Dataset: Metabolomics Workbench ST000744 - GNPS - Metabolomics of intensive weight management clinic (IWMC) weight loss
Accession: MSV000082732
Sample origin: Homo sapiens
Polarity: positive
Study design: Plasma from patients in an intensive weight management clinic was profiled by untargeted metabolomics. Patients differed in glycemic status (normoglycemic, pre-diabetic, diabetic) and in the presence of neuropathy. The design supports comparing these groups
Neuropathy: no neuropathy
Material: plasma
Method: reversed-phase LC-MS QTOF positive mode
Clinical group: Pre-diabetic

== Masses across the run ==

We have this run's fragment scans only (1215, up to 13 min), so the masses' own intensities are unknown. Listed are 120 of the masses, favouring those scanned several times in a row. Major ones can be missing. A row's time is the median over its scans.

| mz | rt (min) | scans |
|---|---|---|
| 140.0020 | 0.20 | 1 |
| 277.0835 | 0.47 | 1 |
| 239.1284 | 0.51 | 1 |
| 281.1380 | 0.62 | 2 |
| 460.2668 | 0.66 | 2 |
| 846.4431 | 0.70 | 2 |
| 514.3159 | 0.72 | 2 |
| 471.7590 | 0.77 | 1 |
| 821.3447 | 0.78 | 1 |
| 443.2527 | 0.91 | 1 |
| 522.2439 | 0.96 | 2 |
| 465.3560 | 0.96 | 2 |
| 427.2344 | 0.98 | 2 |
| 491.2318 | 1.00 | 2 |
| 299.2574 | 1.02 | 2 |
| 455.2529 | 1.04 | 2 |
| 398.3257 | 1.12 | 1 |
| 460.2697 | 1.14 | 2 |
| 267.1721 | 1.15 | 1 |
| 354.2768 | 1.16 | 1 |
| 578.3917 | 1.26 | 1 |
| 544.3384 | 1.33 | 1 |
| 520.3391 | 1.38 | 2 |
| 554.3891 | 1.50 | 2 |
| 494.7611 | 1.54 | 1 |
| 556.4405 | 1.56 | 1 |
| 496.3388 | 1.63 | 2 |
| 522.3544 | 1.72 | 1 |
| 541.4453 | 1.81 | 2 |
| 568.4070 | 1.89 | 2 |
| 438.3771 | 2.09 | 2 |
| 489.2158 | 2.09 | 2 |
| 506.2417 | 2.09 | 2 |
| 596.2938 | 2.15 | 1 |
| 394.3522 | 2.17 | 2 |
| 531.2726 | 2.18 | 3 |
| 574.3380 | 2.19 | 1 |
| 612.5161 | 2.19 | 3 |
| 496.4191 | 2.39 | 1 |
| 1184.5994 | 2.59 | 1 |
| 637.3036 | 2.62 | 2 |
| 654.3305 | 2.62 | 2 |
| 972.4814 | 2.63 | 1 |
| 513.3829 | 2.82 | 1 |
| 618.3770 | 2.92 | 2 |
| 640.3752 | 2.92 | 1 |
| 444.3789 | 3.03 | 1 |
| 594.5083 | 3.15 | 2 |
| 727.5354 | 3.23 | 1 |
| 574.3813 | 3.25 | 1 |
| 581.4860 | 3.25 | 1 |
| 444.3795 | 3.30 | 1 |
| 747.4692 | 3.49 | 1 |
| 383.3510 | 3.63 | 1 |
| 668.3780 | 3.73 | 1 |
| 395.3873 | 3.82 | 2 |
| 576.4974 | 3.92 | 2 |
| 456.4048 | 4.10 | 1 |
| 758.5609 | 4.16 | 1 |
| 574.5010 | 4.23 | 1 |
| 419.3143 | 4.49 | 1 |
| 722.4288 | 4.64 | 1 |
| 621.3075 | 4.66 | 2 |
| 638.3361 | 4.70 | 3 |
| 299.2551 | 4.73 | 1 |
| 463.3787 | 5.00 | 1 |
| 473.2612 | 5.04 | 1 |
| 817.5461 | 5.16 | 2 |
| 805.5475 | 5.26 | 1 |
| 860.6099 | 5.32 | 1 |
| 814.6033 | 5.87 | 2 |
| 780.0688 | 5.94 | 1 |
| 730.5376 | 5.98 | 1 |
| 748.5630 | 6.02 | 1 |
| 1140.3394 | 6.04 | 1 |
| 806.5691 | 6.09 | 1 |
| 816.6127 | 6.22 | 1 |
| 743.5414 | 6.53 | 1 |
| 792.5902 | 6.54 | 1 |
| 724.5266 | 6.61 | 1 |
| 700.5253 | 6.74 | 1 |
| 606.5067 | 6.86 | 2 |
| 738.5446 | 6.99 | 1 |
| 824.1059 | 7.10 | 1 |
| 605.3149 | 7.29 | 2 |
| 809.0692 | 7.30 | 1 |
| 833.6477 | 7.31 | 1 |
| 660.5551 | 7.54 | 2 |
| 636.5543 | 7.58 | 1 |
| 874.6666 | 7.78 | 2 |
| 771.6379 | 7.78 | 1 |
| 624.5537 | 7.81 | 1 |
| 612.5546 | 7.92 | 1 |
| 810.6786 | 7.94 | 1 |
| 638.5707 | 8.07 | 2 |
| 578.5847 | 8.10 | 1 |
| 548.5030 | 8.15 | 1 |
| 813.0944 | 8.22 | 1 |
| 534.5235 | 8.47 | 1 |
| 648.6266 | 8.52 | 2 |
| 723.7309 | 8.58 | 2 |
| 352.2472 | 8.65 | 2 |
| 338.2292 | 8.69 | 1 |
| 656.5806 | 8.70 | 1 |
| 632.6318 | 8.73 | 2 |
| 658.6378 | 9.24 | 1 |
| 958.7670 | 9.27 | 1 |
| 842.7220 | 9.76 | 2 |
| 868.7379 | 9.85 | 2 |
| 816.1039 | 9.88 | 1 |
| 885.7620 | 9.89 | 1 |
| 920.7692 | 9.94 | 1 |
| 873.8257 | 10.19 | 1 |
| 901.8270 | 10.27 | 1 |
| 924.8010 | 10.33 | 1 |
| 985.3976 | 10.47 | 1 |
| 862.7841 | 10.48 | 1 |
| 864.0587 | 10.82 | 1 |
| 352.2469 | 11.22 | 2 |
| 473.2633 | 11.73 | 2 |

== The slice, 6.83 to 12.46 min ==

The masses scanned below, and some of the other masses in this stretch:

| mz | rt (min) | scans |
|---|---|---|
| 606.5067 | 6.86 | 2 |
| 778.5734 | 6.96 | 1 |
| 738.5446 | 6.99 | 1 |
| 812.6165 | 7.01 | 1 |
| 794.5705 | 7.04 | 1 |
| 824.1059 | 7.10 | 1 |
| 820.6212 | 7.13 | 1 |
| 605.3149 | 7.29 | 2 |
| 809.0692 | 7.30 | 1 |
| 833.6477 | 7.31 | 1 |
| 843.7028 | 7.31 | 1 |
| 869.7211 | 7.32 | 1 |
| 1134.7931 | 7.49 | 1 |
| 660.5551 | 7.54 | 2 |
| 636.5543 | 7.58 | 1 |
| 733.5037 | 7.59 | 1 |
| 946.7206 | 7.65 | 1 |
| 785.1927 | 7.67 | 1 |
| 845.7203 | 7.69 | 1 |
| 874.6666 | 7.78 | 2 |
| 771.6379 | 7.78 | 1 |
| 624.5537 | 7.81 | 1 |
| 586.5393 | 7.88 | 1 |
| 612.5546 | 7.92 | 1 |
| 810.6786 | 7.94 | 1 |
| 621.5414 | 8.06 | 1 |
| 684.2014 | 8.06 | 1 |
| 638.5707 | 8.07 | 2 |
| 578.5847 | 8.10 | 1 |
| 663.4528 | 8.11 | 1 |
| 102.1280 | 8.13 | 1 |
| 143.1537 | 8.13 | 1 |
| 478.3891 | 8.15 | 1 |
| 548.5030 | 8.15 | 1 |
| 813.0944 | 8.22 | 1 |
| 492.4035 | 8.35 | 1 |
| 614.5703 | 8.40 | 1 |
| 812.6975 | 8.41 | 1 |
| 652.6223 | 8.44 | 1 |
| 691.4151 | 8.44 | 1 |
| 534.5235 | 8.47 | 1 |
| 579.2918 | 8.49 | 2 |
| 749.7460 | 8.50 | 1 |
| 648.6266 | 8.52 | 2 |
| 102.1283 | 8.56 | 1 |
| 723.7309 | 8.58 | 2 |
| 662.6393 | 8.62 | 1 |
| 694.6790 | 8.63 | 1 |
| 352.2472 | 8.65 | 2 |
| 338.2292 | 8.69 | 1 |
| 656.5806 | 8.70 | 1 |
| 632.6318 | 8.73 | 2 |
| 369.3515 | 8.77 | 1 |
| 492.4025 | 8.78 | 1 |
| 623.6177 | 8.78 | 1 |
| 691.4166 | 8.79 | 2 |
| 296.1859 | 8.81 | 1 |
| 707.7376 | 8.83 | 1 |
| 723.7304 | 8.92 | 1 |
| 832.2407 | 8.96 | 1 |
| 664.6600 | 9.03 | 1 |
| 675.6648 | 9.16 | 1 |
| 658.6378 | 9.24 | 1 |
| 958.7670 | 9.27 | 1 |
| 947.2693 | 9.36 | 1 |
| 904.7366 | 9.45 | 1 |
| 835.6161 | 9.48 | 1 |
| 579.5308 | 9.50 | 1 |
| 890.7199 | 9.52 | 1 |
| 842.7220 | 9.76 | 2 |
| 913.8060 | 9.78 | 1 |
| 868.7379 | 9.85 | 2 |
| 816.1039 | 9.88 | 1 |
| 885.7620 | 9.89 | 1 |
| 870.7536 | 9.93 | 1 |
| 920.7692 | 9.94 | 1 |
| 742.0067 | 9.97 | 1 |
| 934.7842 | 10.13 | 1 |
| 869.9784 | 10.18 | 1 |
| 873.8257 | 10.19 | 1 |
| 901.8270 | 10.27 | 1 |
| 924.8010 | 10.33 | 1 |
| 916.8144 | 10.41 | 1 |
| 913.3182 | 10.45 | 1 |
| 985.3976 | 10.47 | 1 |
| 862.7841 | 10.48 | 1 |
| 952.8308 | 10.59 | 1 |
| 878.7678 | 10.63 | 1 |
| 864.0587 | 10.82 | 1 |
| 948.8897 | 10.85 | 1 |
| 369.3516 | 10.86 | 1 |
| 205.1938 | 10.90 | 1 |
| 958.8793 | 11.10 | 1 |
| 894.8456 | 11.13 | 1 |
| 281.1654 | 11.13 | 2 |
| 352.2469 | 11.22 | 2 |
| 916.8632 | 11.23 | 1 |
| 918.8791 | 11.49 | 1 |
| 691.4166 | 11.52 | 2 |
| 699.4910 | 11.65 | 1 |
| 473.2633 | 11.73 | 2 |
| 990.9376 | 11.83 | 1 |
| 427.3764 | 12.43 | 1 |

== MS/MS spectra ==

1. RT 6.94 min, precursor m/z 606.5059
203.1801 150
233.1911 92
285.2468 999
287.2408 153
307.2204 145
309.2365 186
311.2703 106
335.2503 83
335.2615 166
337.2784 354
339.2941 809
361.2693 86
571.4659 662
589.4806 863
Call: Ion formula C37H68NO5+; adduct and structure open. This scan alone may not settle the call.

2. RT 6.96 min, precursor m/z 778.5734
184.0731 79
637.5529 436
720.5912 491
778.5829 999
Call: Precursor loses C2H8NO4P to 637.5529. No confident formula. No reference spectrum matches.

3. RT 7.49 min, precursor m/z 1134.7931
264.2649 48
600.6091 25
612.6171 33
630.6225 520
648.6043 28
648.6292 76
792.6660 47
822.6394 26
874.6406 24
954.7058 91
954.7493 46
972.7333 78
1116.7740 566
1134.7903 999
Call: C60H112NO18+; most likely C60H111NO18 as [M+H]+. No structure assigned.
Peaks:
- 1134.7903 = precursor
- 1116.7740 = C60H110NO17+
- 972.7333 = C54H102NO13+
- 954.7493 = C51H104NO14+
- 874.6406 = C44H92NO15+
- 648.6292 = C42H82NO3+
Structure candidates for C60H111NO18 [M+H]+, most likely first:
- CCCCCCCCCC=CCCC=CC(O)C(COC1OC(CO)C(OC2OC(CO)C(OC3OC(CO)C(O)C(O)C3O)C(O)C2O)C(O)C1O)NC(=O)CCCCCCCCCCCCCCCCCCCCCCC (0.13)
- CCCCCCCCCCCCCCCCCCCCCCCCCCCCCC=CCCC=CC(O)C(COC1OC(CO)C(OC2OC(CO)C(OC3OC(CO)C(O)C(O)C3O)C(O)C2O)C(O)C1O)NC(=O)CCC (0.09)
- CCCC=CCCC=CC(O)C(COC1OC(CO)C(OC2OC(CO)C(OC3OC(CO)C(O)C(O)C3O)C(O)C2O)C(O)C1O)NC(=O)CCCCCCCCCCCCCCCCCCCCCCCCCCCCC (0.05)
- iGb3Cer d18:1/24:1, CCCCCCCCC=CCCCCCCCCCCCCCC(=O)NC(COC1OC(CO)C(OC2OC(CO)C(O)C(OC3OC(CO)C(O)C(O)C3O)C2O)C(O)C1O)C(O)C=CCCCCCCCCCCCCC (0.04)
- CCCCCCCCCCCCCCCCCCCCCCCCCCCCC=CCCC=CC(O)C(COC1OC(CO)C(OC2OC(CO)C(OC3OC(CO)C(O)C(O)C3O)C(O)C2O)C(O)C1O)NC(=O)CCCC (0.04)
- not listed (0.65)

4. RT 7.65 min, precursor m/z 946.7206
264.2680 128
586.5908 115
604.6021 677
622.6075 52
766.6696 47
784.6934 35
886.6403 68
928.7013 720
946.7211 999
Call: Ion formula C52H100NO13+; adduct and structure open. Likely class: Sphingolipids.
Peaks:
- 946.7211 = precursor
- 766.6696 = C50H88NO4+
- 604.6021 = C40H78NO2+
- 586.5908 = C40H76NO+
- 264.2680 = C18H34N+

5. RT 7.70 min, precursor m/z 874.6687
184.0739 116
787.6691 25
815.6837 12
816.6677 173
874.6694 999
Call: Best ion formula, uncertain: C52H93NO7P+.

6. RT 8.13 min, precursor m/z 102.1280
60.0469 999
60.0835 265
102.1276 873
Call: Best ion formula, uncertain: C6H16N+. Some main peaks are unassigned, so the spectrum may be mixed.

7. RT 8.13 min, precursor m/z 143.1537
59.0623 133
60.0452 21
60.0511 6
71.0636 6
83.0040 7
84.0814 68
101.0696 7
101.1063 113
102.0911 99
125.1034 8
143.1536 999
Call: Best ion formula, uncertain: C8H19N2+. This ion alone may not settle the call.

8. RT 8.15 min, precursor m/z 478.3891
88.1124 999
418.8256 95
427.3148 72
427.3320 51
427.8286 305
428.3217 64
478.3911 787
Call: Best ion formula, uncertain: C29H52NO4+. This scan alone may not settle the call.
Peaks:
- 478.3911 = precursor
- 88.1124 = C5H14N+

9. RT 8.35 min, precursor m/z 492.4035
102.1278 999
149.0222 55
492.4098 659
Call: By mass alone: 102.1278 C6H16N+. Tentative formulas, best first: C30H54NO4+, score 0.60. If right, neutral C30H53NO4, [M+H]+. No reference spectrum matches.

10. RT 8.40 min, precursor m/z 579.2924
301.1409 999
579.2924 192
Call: Best ion formula, uncertain: C32H44NaO8+. This scan alone may not settle the call.
Peaks:
- 579.2924 = precursor
- 301.1409 = C16H22NaO4+

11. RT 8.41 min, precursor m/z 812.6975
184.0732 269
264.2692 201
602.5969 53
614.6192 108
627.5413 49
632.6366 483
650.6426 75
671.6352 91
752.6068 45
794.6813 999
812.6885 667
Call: Ion formula C48H94NO8+; adduct and structure open.

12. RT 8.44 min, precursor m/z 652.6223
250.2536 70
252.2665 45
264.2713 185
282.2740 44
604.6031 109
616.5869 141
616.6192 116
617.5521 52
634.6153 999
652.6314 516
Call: Precursor loses H2O to 634.6153. Tentative formulas, best first: C41H82NO4+, score 0.92. If right, neutral C41H81NO4, [M+H]+. Under C41H82NO4+: assigned product ions: 634.6153 C41H80NO3+, 604.6031 C40H78NO2+, 250.2536 C17H32N+. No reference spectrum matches.

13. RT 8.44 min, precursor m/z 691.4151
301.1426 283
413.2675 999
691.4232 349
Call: Best ion formula, uncertain: C40H60NaO8+. This scan alone may not settle the call.

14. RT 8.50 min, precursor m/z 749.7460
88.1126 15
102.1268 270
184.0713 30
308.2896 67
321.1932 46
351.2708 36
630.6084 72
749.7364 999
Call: By mass alone: 102.1268 C6H16N+, 88.1126 C5H14N+. Tentative formulas, best first: C48H97N2O3+, score 0.10. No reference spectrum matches.

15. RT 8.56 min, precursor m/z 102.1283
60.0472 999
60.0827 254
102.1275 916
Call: Best ion formula, uncertain: C6H16N+. Some main peaks are unassigned, so the spectrum may be mixed.

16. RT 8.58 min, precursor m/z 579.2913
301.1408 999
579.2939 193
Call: Best ion formula, uncertain: C32H44NaO8+. This scan alone may not settle the call.
Peaks:
- 579.2939 = precursor
- 301.1408 = C16H22NaO4+

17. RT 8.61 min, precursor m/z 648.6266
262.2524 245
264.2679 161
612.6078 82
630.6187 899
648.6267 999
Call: Tentatively the lipid Cer 42:2;O2 (C42H81NO3, [M+H]+).
Peaks:
- 648.6267 = precursor
- 630.6187 = C42H80NO2+
- 612.6078 = C42H78NO+
- 264.2679 = C18H34N+
- 262.2524 = C18H32N+

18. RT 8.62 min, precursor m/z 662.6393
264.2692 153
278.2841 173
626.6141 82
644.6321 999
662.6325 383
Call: Tentatively the lipid Cer 43:2;O2 (C43H83NO3, [M+H]+).
Peaks:
- 644.6321 = C43H82NO2+
- 278.2841 = C19H36N+
- 264.2692 = C18H34N+

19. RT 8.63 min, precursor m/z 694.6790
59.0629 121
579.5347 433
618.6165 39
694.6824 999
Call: Reads as inorganic or metal-containing ion.

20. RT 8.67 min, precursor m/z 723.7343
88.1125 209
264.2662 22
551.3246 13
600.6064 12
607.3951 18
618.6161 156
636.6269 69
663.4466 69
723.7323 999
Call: By mass alone: 88.1125 C5H14N+. Tentative formulas, best first: C46H95N2O3+, score 0.17. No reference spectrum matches.

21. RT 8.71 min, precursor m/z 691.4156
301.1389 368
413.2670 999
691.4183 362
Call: Best ion formula, uncertain: C40H60NaO8+. This scan alone may not settle the call.

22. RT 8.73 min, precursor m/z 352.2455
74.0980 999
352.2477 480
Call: Best ion formula, uncertain: C20H34NO4+. This scan alone may not settle the call.

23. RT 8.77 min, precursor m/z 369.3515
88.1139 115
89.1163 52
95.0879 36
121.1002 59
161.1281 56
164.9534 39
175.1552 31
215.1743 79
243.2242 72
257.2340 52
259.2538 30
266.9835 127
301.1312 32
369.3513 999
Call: Best ion formula, uncertain: C27H45+. This scan alone may not settle the call.

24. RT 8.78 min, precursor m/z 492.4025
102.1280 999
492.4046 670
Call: Best ion formula, uncertain: C30H54NO4+. This scan alone may not settle the call.

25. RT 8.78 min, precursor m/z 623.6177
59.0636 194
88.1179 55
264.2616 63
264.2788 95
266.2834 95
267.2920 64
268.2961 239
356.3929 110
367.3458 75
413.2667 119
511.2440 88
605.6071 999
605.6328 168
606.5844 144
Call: Precursor loses H2O to 605.6071. Tentative formulas, best first: C38H79N4O2+, score 0.11. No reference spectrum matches.

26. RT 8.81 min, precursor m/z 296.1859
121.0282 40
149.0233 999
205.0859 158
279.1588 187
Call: [M+NH4]+ of C16H22O4; probably Dibutyl phthalate, CCCCOC(=O)c1ccccc1C(=O)OCCCC or a near isomer. Likely class: Benzene and substituted derivatives.
Peaks:
- 279.1588 = C16H23O4+
- 149.0233 = C8H5O3+
- 121.0282 = C7H5O2+
Structure candidates for C16H22O4 [M+NH4]+, most likely first:
- Dibutyl phthalate, CCCCOC(=O)c1ccccc1C(=O)OCCCC (0.45)
- Diisobutyl phthalate, CC(C)COC(=O)c1ccccc1C(=O)OCC(C)C (0.03)
- not listed (0.52)

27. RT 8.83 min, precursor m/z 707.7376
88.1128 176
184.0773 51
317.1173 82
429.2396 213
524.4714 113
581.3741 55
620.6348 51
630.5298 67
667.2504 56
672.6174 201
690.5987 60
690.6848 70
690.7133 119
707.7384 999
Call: Precursor loses NH3 to 690.7133. By mass alone: 88.1128 C5H14N+. No confident formula. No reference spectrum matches.

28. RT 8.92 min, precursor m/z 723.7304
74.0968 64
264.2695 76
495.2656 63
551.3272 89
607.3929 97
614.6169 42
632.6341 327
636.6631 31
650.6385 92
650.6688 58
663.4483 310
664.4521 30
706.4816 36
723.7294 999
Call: By mass alone: 74.0968 C4H12N+. No confident formula. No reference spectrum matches.

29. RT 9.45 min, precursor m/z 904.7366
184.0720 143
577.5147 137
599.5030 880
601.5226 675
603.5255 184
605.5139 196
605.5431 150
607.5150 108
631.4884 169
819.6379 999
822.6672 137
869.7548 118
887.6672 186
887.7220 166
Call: Best ion formula, uncertain: C58H98NO6+.
Peaks:
- 819.6379 = C52H85NO6+•
- 607.5150 = C37H69NO5+•
- 605.5139 = C38H69O5+
- 599.5030 = C39H67O4+

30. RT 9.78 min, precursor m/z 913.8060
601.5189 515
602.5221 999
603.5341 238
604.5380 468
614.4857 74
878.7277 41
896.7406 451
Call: Best ion formula, uncertain: C58H106NO6+. The selected precursor is its M+1 isotope peak.

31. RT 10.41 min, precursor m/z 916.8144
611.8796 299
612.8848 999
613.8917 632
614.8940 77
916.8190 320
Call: Best ion formula, uncertain: C58H108NO6+. The selected precursor is its M+2 isotope peak.

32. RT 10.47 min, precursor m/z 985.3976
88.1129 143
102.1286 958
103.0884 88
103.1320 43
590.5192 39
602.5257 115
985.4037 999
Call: By mass alone: 102.1286 C6H16N+, 88.1129 C5H14N+. No confident formula. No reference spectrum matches.

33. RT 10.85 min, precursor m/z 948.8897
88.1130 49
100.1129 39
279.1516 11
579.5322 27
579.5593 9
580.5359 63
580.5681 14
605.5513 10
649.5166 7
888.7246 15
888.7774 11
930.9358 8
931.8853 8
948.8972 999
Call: By mass alone: 100.1129 C6H14N+, 88.1130 C5H14N+. No confident formula. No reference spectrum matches.

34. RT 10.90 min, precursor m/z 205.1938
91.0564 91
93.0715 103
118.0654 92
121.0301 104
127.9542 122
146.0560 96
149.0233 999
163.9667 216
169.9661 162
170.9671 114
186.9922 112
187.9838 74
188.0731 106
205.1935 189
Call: No confident formula. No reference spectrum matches.

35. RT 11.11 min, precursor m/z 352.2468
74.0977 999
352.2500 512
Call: Best ion formula, uncertain: C20H34NO4+. This scan alone may not settle the call.

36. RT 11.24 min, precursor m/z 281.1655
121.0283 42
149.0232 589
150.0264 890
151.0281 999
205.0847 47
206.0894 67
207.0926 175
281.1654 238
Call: Best ion formula, uncertain: C16H23O4+. The selected precursor is its M+2 isotope peak.

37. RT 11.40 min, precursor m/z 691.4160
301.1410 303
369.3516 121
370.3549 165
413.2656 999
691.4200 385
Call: Best ion formula, uncertain: C40H60NaO8+.
Peaks:
- 691.4200 = precursor
- 413.2656 = C24H38NaO4+
- 369.3516 = C27H45+
- 301.1410 = C16H22NaO4+

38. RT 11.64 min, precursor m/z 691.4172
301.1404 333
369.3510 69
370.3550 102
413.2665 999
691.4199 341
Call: Best ion formula, uncertain: C40H60NaO8+.
Peaks:
- 691.4199 = precursor
- 301.1404 = C16H22NaO4+

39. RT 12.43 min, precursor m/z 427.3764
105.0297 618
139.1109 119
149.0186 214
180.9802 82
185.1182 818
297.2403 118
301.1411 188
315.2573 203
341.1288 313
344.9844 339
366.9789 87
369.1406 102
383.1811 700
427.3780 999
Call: C26H51O4+; most likely C26H50O4 as [M+H]+. No structure assigned.

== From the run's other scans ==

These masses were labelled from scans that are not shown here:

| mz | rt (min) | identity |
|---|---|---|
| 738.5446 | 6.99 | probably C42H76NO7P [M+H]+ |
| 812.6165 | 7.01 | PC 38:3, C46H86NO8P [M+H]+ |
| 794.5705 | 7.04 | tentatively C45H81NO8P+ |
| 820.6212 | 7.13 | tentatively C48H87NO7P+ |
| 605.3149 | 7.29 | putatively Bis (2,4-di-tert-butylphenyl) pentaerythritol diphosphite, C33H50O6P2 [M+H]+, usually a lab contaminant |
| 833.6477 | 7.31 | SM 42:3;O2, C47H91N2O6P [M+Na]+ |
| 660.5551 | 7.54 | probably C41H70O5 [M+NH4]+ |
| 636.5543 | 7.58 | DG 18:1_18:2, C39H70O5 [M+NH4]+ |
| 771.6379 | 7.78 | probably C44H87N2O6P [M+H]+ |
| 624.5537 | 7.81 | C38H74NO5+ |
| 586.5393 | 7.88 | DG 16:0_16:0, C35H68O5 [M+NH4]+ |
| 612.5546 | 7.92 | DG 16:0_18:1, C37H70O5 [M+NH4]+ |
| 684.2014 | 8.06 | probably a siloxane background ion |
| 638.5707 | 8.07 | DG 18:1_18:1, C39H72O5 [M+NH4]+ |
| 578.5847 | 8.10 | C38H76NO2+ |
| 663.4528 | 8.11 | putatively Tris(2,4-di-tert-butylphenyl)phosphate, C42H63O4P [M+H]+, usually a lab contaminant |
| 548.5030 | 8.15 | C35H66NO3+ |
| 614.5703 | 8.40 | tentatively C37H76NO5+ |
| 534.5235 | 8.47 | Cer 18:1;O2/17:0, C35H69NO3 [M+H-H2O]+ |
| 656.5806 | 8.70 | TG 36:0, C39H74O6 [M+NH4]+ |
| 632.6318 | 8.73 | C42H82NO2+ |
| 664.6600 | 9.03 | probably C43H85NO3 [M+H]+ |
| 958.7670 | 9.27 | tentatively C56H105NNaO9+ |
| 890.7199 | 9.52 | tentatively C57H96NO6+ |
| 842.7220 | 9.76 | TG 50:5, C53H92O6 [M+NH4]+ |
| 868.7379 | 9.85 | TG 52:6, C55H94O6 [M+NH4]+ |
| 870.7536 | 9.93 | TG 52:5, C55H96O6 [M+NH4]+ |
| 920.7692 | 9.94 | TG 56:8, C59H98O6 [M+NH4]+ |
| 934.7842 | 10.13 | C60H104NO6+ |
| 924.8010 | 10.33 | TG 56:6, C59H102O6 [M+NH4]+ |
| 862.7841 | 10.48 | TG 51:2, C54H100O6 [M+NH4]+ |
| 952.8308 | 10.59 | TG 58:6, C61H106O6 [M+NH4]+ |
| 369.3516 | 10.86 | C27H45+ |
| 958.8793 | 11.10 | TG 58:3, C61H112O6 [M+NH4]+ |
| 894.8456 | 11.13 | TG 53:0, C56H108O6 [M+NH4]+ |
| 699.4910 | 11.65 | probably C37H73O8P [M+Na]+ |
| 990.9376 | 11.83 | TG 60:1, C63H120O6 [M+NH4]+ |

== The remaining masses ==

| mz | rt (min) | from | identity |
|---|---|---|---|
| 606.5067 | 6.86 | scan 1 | probably C37H68NO5+ |
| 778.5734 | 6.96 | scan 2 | unknown |
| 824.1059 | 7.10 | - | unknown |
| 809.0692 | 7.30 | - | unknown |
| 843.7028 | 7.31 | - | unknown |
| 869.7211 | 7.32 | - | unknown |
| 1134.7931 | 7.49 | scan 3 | probably C60H111NO18 [M+H]+ |
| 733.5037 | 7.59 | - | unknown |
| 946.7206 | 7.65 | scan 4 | C52H100NO13+ |
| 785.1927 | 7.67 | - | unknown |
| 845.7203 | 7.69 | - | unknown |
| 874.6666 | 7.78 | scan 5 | tentatively C52H93NO7P+ |
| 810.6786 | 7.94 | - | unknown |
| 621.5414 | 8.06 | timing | probably [M+H]+ of the molecule that gives 638.5707 (DG 18:1_18:1) |
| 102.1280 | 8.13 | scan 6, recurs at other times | tentatively C6H16N+ (the spectrum may be mixed) (perhaps background, or a peak's tail) |
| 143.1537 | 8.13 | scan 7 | tentatively C8H19N2+ |
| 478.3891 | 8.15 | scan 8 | tentatively C29H52NO4+ |
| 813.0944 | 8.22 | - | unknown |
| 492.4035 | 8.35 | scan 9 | unknown |
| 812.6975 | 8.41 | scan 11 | probably C48H94NO8+ |
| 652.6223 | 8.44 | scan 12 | unknown |
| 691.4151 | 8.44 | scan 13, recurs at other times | tentatively C40H60NaO8+ (perhaps background, or a peak's tail) |
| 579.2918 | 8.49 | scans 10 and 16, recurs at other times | tentatively C32H44NaO8+ (perhaps background, or a peak's tail) |
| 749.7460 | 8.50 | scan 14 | unknown |
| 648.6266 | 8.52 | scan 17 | tentatively Cer 42:2;O2, C42H81NO3 [M+H]+ |
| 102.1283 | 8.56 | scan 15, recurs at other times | tentatively C6H16N+ (the spectrum may be mixed) (perhaps background, or a peak's tail) |
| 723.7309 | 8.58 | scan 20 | unknown |
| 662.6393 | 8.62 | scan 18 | tentatively Cer 43:2;O2, C43H83NO3 [M+H]+ |
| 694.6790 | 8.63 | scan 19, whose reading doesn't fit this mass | unknown |
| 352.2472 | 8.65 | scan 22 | tentatively C20H34NO4+ |
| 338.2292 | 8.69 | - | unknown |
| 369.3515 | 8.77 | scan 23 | tentatively C27H45+ |
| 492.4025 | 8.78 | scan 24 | tentatively C30H54NO4+ |
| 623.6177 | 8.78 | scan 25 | unknown |
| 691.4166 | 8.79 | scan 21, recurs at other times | tentatively C40H60NaO8+ (perhaps background, or a peak's tail) |
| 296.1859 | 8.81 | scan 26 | likely Dibutyl phthalate or an isomer, C16H22O4 [M+NH4]+, usually a lab contaminant |
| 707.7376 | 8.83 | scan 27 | unknown |
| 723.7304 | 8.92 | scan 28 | unknown |
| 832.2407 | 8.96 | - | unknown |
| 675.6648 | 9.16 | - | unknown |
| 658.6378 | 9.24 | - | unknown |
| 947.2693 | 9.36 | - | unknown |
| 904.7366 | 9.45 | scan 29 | tentatively C58H98NO6+ |
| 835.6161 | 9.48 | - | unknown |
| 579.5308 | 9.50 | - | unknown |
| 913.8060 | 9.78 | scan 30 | perhaps an isotope peak of C58H106NO6+ |
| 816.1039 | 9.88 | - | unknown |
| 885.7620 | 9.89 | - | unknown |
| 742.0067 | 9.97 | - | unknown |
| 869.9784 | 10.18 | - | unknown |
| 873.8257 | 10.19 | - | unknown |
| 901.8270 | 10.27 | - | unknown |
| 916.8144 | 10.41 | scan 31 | perhaps an isotope peak of C58H108NO6+ |
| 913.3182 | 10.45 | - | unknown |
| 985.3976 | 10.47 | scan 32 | unknown |
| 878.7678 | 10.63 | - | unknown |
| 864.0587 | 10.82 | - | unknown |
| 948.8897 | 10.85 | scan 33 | unknown |
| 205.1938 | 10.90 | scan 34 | unknown |
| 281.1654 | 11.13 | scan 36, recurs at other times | perhaps an isotope peak of C16H23O4+ (perhaps background, or a peak's tail) |
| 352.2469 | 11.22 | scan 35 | tentatively C20H34NO4+ |
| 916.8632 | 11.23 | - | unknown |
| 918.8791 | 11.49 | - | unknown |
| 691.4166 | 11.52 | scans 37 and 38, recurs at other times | tentatively C40H60NaO8+ (perhaps background, or a peak's tail) |
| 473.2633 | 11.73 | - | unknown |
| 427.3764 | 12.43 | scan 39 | probably C26H50O4 [M+H]+ |

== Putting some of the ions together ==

- At 8.07 min, 2 masses probably come from one molecule, DG 18:1_18:1 (C39H72O5): 638.5707 [M+NH4]+ and 621.5414 [M+H]+.